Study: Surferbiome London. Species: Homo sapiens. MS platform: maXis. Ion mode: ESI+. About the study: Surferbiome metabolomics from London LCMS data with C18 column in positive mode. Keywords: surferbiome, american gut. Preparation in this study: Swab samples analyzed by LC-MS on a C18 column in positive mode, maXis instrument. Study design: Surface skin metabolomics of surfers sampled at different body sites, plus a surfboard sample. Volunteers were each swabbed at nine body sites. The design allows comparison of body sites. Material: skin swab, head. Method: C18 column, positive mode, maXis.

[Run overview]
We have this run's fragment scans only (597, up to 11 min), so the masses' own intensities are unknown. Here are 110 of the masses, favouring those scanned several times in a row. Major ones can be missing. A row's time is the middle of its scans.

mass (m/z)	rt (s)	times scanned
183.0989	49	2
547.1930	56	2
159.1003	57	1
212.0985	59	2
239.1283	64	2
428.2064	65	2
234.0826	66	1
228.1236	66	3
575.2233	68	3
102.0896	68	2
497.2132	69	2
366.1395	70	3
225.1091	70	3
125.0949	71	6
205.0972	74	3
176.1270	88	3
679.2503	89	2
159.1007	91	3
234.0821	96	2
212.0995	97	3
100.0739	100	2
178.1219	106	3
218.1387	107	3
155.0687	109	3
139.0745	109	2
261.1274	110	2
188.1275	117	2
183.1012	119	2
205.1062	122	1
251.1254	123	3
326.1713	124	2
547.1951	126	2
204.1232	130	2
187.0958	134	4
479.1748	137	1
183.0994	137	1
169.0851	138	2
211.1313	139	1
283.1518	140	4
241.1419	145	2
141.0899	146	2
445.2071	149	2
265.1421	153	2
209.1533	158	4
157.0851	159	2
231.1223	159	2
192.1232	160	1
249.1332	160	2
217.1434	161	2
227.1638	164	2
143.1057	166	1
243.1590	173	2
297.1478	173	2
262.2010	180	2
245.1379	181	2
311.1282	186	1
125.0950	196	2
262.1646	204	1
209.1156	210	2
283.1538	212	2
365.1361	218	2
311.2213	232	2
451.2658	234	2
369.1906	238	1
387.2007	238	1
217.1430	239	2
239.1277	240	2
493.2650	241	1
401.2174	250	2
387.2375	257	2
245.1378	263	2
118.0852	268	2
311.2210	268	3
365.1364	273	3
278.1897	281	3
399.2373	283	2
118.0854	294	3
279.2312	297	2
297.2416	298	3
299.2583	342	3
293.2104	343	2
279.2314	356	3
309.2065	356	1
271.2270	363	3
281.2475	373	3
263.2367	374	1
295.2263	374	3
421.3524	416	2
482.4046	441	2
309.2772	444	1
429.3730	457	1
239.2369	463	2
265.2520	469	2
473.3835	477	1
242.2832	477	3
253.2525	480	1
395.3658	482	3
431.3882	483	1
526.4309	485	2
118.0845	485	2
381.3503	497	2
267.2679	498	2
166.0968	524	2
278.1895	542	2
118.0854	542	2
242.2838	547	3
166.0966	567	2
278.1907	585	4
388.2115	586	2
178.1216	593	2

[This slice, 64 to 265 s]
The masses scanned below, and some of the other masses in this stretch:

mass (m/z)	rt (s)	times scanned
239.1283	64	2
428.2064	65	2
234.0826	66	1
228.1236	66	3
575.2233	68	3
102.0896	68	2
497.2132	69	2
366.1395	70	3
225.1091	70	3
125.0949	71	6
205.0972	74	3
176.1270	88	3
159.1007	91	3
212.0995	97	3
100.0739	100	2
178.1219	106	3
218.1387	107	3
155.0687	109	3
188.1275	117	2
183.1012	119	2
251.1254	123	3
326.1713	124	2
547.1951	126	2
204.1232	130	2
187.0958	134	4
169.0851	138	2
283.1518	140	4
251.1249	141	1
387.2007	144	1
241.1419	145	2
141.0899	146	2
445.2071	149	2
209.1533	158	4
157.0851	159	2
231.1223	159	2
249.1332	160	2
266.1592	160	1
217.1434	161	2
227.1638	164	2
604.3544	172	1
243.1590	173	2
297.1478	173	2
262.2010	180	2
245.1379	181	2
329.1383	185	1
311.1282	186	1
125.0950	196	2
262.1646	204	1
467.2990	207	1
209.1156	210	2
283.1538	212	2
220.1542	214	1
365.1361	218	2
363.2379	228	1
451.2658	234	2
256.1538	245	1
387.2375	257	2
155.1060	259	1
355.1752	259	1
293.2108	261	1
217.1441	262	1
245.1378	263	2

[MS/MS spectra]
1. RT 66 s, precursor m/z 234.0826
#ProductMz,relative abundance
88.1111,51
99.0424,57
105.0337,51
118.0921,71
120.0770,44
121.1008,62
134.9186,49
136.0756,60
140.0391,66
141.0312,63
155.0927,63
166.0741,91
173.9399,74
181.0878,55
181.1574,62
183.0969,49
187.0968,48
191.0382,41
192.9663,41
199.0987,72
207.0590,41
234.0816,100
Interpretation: No confident formula. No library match.

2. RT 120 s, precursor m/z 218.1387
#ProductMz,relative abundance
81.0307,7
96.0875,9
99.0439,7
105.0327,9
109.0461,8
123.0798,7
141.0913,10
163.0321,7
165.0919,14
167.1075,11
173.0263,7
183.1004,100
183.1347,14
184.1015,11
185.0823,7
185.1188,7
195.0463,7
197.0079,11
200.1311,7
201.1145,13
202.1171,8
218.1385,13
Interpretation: The ion is C10H20NO4+. Estimated probability 1.00.
Fragment ions: m/z 218.1385 C10H20NO4+ (precursor) | m/z 183.1004 C10H15O3+ (H2O + NH3 lost) | m/z 141.0913 C8H13O2+ (C2H7NO2 lost) | m/z 123.0798 C8H11O+ | m/z 105.0327 C7H5O+ | m/z 99.0439 C5H7O2+

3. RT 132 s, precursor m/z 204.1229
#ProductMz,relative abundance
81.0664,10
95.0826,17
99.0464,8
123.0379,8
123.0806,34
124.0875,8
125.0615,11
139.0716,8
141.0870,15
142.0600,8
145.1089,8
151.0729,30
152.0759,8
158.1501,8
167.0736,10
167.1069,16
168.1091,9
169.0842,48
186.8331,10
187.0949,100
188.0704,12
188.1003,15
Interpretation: The ion is C9H18NO4+. Estimated probability 0.97.
Fragment ions: m/z 187.0949 C9H15O4+ (NH3 lost) | m/z 169.0842 C9H13O3+ (H2O + NH3 lost) | m/z 123.0806 C8H11O+

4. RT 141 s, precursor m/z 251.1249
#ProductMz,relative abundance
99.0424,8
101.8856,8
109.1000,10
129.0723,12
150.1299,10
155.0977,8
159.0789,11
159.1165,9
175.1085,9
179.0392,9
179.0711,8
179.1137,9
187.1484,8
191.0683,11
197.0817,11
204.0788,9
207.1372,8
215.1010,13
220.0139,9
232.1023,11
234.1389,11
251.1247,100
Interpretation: Tentative composition C12H20NaO4+. Another ion of the same compound would help confirm this.

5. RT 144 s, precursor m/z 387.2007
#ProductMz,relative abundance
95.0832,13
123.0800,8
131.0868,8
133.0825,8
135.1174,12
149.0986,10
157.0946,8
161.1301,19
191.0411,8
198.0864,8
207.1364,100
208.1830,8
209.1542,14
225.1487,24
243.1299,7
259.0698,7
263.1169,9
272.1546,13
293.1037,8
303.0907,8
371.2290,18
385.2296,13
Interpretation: The ion is C19H31O8+. Estimated probability 0.94.
Possible structures for C19H30O8 [M+H]+ (probability): 0.18 Macarangioside D, CC(C=CC1C(CO)=CC(=O)CC1(C)C)OC1OC(CO)C(O)C(O)C1O | 0.07 Apocynoside I, CC(O)C=CC1C(COC2OC(CO)C(O)C(O)C2O)=CC(=O)CC1(C)C | 0.75 other
Fragment ions: m/z 225.1487 C13H21O3+ | m/z 207.1364 C13H19O2+ | m/z 123.0800 C8H11O+

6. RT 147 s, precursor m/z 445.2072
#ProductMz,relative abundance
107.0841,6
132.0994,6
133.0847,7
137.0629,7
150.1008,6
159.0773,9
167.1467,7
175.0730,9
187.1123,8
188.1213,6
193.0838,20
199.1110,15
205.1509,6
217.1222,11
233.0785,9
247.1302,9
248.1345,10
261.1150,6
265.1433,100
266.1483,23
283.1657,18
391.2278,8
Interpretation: [M+H]+ of C21H32O10; probably dihydrophaseic acid 4-O-glucoside, CC(C=CC1(O)C2(C)COC1(C)CC(OC1OC(CO)C(O)C(O)C1O)C2)=CC(=O)O or a near isomer. Estimated probability 0.83.
Fragment ions: m/z 265.1433 C15H21O4+ | m/z 233.0785 C13H13O4+ | m/z 217.1222 C14H17O2+ | m/z 199.1110 C14H15O+ | m/z 133.0847 C6H13O3+ | m/z 107.0841 C8H11+

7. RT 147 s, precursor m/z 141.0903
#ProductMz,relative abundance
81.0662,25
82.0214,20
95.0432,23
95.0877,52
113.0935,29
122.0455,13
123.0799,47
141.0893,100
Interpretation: Tentative composition C8H13O2+. A better scan would help confirm this.

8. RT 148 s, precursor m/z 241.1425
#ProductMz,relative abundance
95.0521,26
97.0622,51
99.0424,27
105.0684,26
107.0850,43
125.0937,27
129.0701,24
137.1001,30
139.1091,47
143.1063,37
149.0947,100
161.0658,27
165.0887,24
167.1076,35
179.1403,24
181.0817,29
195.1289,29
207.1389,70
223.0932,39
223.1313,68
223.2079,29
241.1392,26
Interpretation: Mass differences fit H2O to 223.1313. Small ions: 143.1063 C8H15O2+, 107.0850 C8H11+. No confident formula. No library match.

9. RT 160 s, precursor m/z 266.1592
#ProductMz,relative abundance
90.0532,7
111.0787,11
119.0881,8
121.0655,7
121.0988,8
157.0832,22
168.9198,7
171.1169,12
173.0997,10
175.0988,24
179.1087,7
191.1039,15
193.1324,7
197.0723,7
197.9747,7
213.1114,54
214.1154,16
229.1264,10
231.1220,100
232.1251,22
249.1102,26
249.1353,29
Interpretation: Tentative composition C11H24NO6+. Estimated probability 0.87.
Fragment ions: m/z 231.1220 C11H19O5+ (H2O + NH3 lost) | m/z 213.1114 C11H17O4+ (2 H2O + NH3 lost) | m/z 175.0988 C11H13NO+•

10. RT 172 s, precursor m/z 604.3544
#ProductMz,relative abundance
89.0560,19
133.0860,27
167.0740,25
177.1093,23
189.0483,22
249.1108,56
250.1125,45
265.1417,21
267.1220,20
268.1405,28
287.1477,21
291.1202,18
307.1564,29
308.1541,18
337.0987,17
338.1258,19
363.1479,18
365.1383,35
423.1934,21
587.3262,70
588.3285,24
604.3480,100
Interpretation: Mass differences fit NH3 to 587.3262. Small ions: 133.0860 C6H13O3+. No confident formula. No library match.

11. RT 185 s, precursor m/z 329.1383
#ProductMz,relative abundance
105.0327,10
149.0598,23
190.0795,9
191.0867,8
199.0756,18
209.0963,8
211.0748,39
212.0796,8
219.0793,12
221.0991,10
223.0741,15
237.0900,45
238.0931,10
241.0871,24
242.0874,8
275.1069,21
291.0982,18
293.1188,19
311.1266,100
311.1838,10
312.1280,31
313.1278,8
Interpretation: C19H21O5+; most likely C19H20O5 as [M+H]+. No structure assigned. Estimated probability 0.92.
Fragment ions: m/z 311.1266 C19H19O4+ (H2O lost) | m/z 275.1069 C19H15O2+ (3 H2O lost) | m/z 237.0900 C16H13O2+ (C3H8O3 lost) | m/z 223.0741 C15H11O2+ | m/z 219.0793 C16H11O+ | m/z 211.0748 C14H11O2+ | m/z 209.0963 C15H13O+ | m/z 199.0756 C13H11O2+ | m/z 149.0598 C9H9O2+ | m/z 105.0327 C7H5O+

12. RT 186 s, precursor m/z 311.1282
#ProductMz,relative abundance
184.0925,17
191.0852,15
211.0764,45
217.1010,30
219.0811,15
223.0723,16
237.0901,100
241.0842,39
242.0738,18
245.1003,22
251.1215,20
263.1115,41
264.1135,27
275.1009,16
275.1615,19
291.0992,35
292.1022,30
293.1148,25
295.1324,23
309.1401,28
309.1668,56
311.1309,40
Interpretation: Elutes with scan 11, and together they fit one molecule, C19H20O5, as [M+H]+ there and [M+H-H2O]+ here. That would make the ion C19H19O4+.

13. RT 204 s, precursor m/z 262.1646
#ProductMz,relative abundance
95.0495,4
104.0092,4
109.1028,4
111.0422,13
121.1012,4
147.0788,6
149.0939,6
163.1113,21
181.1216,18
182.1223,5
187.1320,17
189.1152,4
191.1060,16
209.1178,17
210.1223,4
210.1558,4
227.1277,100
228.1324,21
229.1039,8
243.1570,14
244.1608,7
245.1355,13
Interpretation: The ion is C12H24NO5+. Estimated probability 0.96.
Fragment ions: m/z 227.1277 C12H19O4+ (H2O + NH3 lost) | m/z 191.1060 C12H15O2+ | m/z 187.1320 C10H19O3+ (C2H5NO2 lost) | m/z 181.1216 C11H17O2+ | m/z 163.1113 C11H15O+

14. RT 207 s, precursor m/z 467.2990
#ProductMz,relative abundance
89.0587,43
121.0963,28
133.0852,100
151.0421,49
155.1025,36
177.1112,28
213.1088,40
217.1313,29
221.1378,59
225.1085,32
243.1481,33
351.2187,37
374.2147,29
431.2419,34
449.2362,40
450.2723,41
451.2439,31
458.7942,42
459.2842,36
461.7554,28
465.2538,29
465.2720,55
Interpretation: Small ions: 121.0963 C4H13N2O2+, 89.0587 C4H9O2+. No confident formula. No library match.

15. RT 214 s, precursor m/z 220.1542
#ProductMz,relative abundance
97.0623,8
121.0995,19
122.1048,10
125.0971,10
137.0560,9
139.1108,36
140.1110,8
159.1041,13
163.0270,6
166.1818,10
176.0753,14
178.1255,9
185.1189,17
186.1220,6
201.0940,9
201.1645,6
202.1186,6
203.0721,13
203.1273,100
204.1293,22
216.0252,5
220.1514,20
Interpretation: The ion is C10H22NO4+. Estimated probability 0.99.
Fragment ions: m/z 220.1514 C10H22NO4+ (precursor) | m/z 203.1273 C10H19O4+ (NH3 lost) | m/z 139.1108 C9H15O+

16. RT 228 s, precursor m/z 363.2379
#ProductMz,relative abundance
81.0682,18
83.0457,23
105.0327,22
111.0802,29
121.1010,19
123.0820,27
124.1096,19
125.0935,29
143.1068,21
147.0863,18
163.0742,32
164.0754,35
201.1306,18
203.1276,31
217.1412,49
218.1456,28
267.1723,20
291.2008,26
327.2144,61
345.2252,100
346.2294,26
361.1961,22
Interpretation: Tentative composition C18H35O7+. The call may need more than this one scan. Some main peaks are unassigned, so the spectrum may be mixed.

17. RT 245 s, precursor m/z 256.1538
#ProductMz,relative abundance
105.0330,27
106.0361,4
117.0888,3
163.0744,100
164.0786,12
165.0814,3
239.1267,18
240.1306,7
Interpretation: C13H22NO4+; most likely C13H18O4 as [M+NH4]+. No structure assigned. Estimated probability 0.94.
Possible structures for C13H18O4 [M+NH4]+ (probability): 0.28 1-(2-hydroxypropoxy)propan-2-yl benzoate, CC(O)COCC(C)OC(=O)c1ccccc1 | 0.09 1-(1-hydroxypropan-2-yloxy)propan-2-yl benzoate, CC(CO)OCC(C)OC(=O)c1ccccc1 | 0.07 2-(2-hydroxypropoxy)propyl benzoate, CC(O)COC(C)COC(=O)c1ccccc1 | 0.03 2-(1-hydroxypropan-2-yloxy)propyl benzoate, CC(CO)OC(C)COC(=O)c1ccccc1 | 0.53 other
Fragment ions: m/z 239.1267 C13H19O4+ (NH3 lost) | m/z 163.0744 C10H11O2+ | m/z 105.0330 C7H5O+

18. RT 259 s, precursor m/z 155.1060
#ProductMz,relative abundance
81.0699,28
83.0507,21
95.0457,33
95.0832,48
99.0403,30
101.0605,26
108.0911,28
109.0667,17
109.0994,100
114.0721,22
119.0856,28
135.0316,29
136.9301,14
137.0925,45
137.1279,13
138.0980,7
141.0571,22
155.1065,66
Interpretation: Tentative composition C9H15O2+.

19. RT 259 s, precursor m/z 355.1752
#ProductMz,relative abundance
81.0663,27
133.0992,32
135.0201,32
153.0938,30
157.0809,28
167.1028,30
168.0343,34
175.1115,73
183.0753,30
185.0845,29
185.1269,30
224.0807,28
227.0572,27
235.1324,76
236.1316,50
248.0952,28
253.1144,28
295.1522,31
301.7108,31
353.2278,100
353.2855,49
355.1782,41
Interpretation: Tentative composition C18H27O7+. A better scan would help confirm this. Some main peaks are unassigned, so the spectrum may be mixed.

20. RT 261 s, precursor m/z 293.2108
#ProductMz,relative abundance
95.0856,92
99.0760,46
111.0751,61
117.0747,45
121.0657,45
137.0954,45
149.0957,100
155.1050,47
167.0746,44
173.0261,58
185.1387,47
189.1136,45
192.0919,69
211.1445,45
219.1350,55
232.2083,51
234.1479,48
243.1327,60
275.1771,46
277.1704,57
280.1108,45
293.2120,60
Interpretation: Tentative composition C18H29O3+. Some main peaks are unassigned, so the spectrum may be mixed.

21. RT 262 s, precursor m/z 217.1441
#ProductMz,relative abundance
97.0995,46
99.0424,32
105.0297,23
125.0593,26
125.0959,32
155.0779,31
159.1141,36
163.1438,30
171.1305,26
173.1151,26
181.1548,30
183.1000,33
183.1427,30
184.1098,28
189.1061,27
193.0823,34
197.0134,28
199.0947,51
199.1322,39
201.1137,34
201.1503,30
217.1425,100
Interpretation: The ion is C11H21O4+. A better scan would help confirm this. Some main peaks are unassigned, so the spectrum may be mixed.

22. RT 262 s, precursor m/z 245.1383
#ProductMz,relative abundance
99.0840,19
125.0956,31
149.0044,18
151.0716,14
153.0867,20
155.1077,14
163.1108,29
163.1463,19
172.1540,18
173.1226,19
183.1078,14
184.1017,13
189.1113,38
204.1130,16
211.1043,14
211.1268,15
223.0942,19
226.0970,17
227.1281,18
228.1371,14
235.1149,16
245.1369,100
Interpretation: Tentative composition C12H21O5+. Some main peaks are unassigned, so the spectrum may be mixed.

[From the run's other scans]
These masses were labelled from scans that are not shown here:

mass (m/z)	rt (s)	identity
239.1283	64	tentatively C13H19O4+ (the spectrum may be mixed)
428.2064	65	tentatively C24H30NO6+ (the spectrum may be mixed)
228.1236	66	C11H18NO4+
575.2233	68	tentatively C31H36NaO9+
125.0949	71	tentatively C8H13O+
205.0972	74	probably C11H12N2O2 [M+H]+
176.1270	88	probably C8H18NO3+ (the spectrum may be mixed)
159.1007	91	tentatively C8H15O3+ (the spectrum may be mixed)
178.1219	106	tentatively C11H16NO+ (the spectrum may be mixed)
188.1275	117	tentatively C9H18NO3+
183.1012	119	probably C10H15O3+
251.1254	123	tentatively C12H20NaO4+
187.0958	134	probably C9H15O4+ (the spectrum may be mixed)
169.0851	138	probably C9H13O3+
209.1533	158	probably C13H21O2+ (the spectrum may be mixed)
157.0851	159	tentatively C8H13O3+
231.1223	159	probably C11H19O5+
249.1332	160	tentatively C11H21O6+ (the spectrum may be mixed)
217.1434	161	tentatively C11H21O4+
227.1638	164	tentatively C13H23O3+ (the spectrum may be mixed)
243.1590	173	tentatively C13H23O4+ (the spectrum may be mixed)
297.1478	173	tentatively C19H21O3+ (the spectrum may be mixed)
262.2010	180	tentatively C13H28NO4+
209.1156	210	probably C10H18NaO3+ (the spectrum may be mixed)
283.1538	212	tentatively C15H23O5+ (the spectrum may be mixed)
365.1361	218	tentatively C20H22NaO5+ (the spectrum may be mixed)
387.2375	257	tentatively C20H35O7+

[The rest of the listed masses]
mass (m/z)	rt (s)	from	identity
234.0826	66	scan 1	unlabelled
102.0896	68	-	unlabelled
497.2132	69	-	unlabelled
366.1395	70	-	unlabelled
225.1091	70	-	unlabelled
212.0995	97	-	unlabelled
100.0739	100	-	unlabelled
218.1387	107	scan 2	C10H20NO4+
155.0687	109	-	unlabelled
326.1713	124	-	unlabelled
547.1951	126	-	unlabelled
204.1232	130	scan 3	C9H18NO4+
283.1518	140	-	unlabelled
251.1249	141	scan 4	tentatively C12H20NaO4+
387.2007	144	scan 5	C19H31O8+
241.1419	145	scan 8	unlabelled
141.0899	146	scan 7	tentatively C8H13O2+
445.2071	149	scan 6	likely dihydrophaseic acid 4-O-glucoside or an isomer, C21H32O10 [M+H]+
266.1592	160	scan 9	tentatively C11H24NO6+
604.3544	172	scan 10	unlabelled
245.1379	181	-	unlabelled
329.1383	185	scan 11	probably C19H20O5 [M+H]+
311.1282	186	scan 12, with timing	probably [M+H-H2O]+ of the molecule that gives 329.1383 (C19H20O5)
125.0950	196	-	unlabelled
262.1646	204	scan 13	C12H24NO5+
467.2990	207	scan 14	unlabelled
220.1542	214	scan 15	C10H22NO4+
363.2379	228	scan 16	tentatively C18H35O7+ (the spectrum may be mixed)
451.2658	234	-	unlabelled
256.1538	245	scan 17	probably C13H18O4 [M+NH4]+
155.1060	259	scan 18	tentatively C9H15O2+
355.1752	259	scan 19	tentatively C18H27O7+ (the spectrum may be mixed)
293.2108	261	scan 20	tentatively C18H29O3+ (the spectrum may be mixed)
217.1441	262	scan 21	probably C11H21O4+ (the spectrum may be mixed)
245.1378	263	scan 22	tentatively C12H21O5+ (the spectrum may be mixed)

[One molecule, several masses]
- At 185 s, 2 masses probably come from one molecule, C19H20O5: 329.1383 [M+H]+ and 311.1282 [M+H-H2O]+.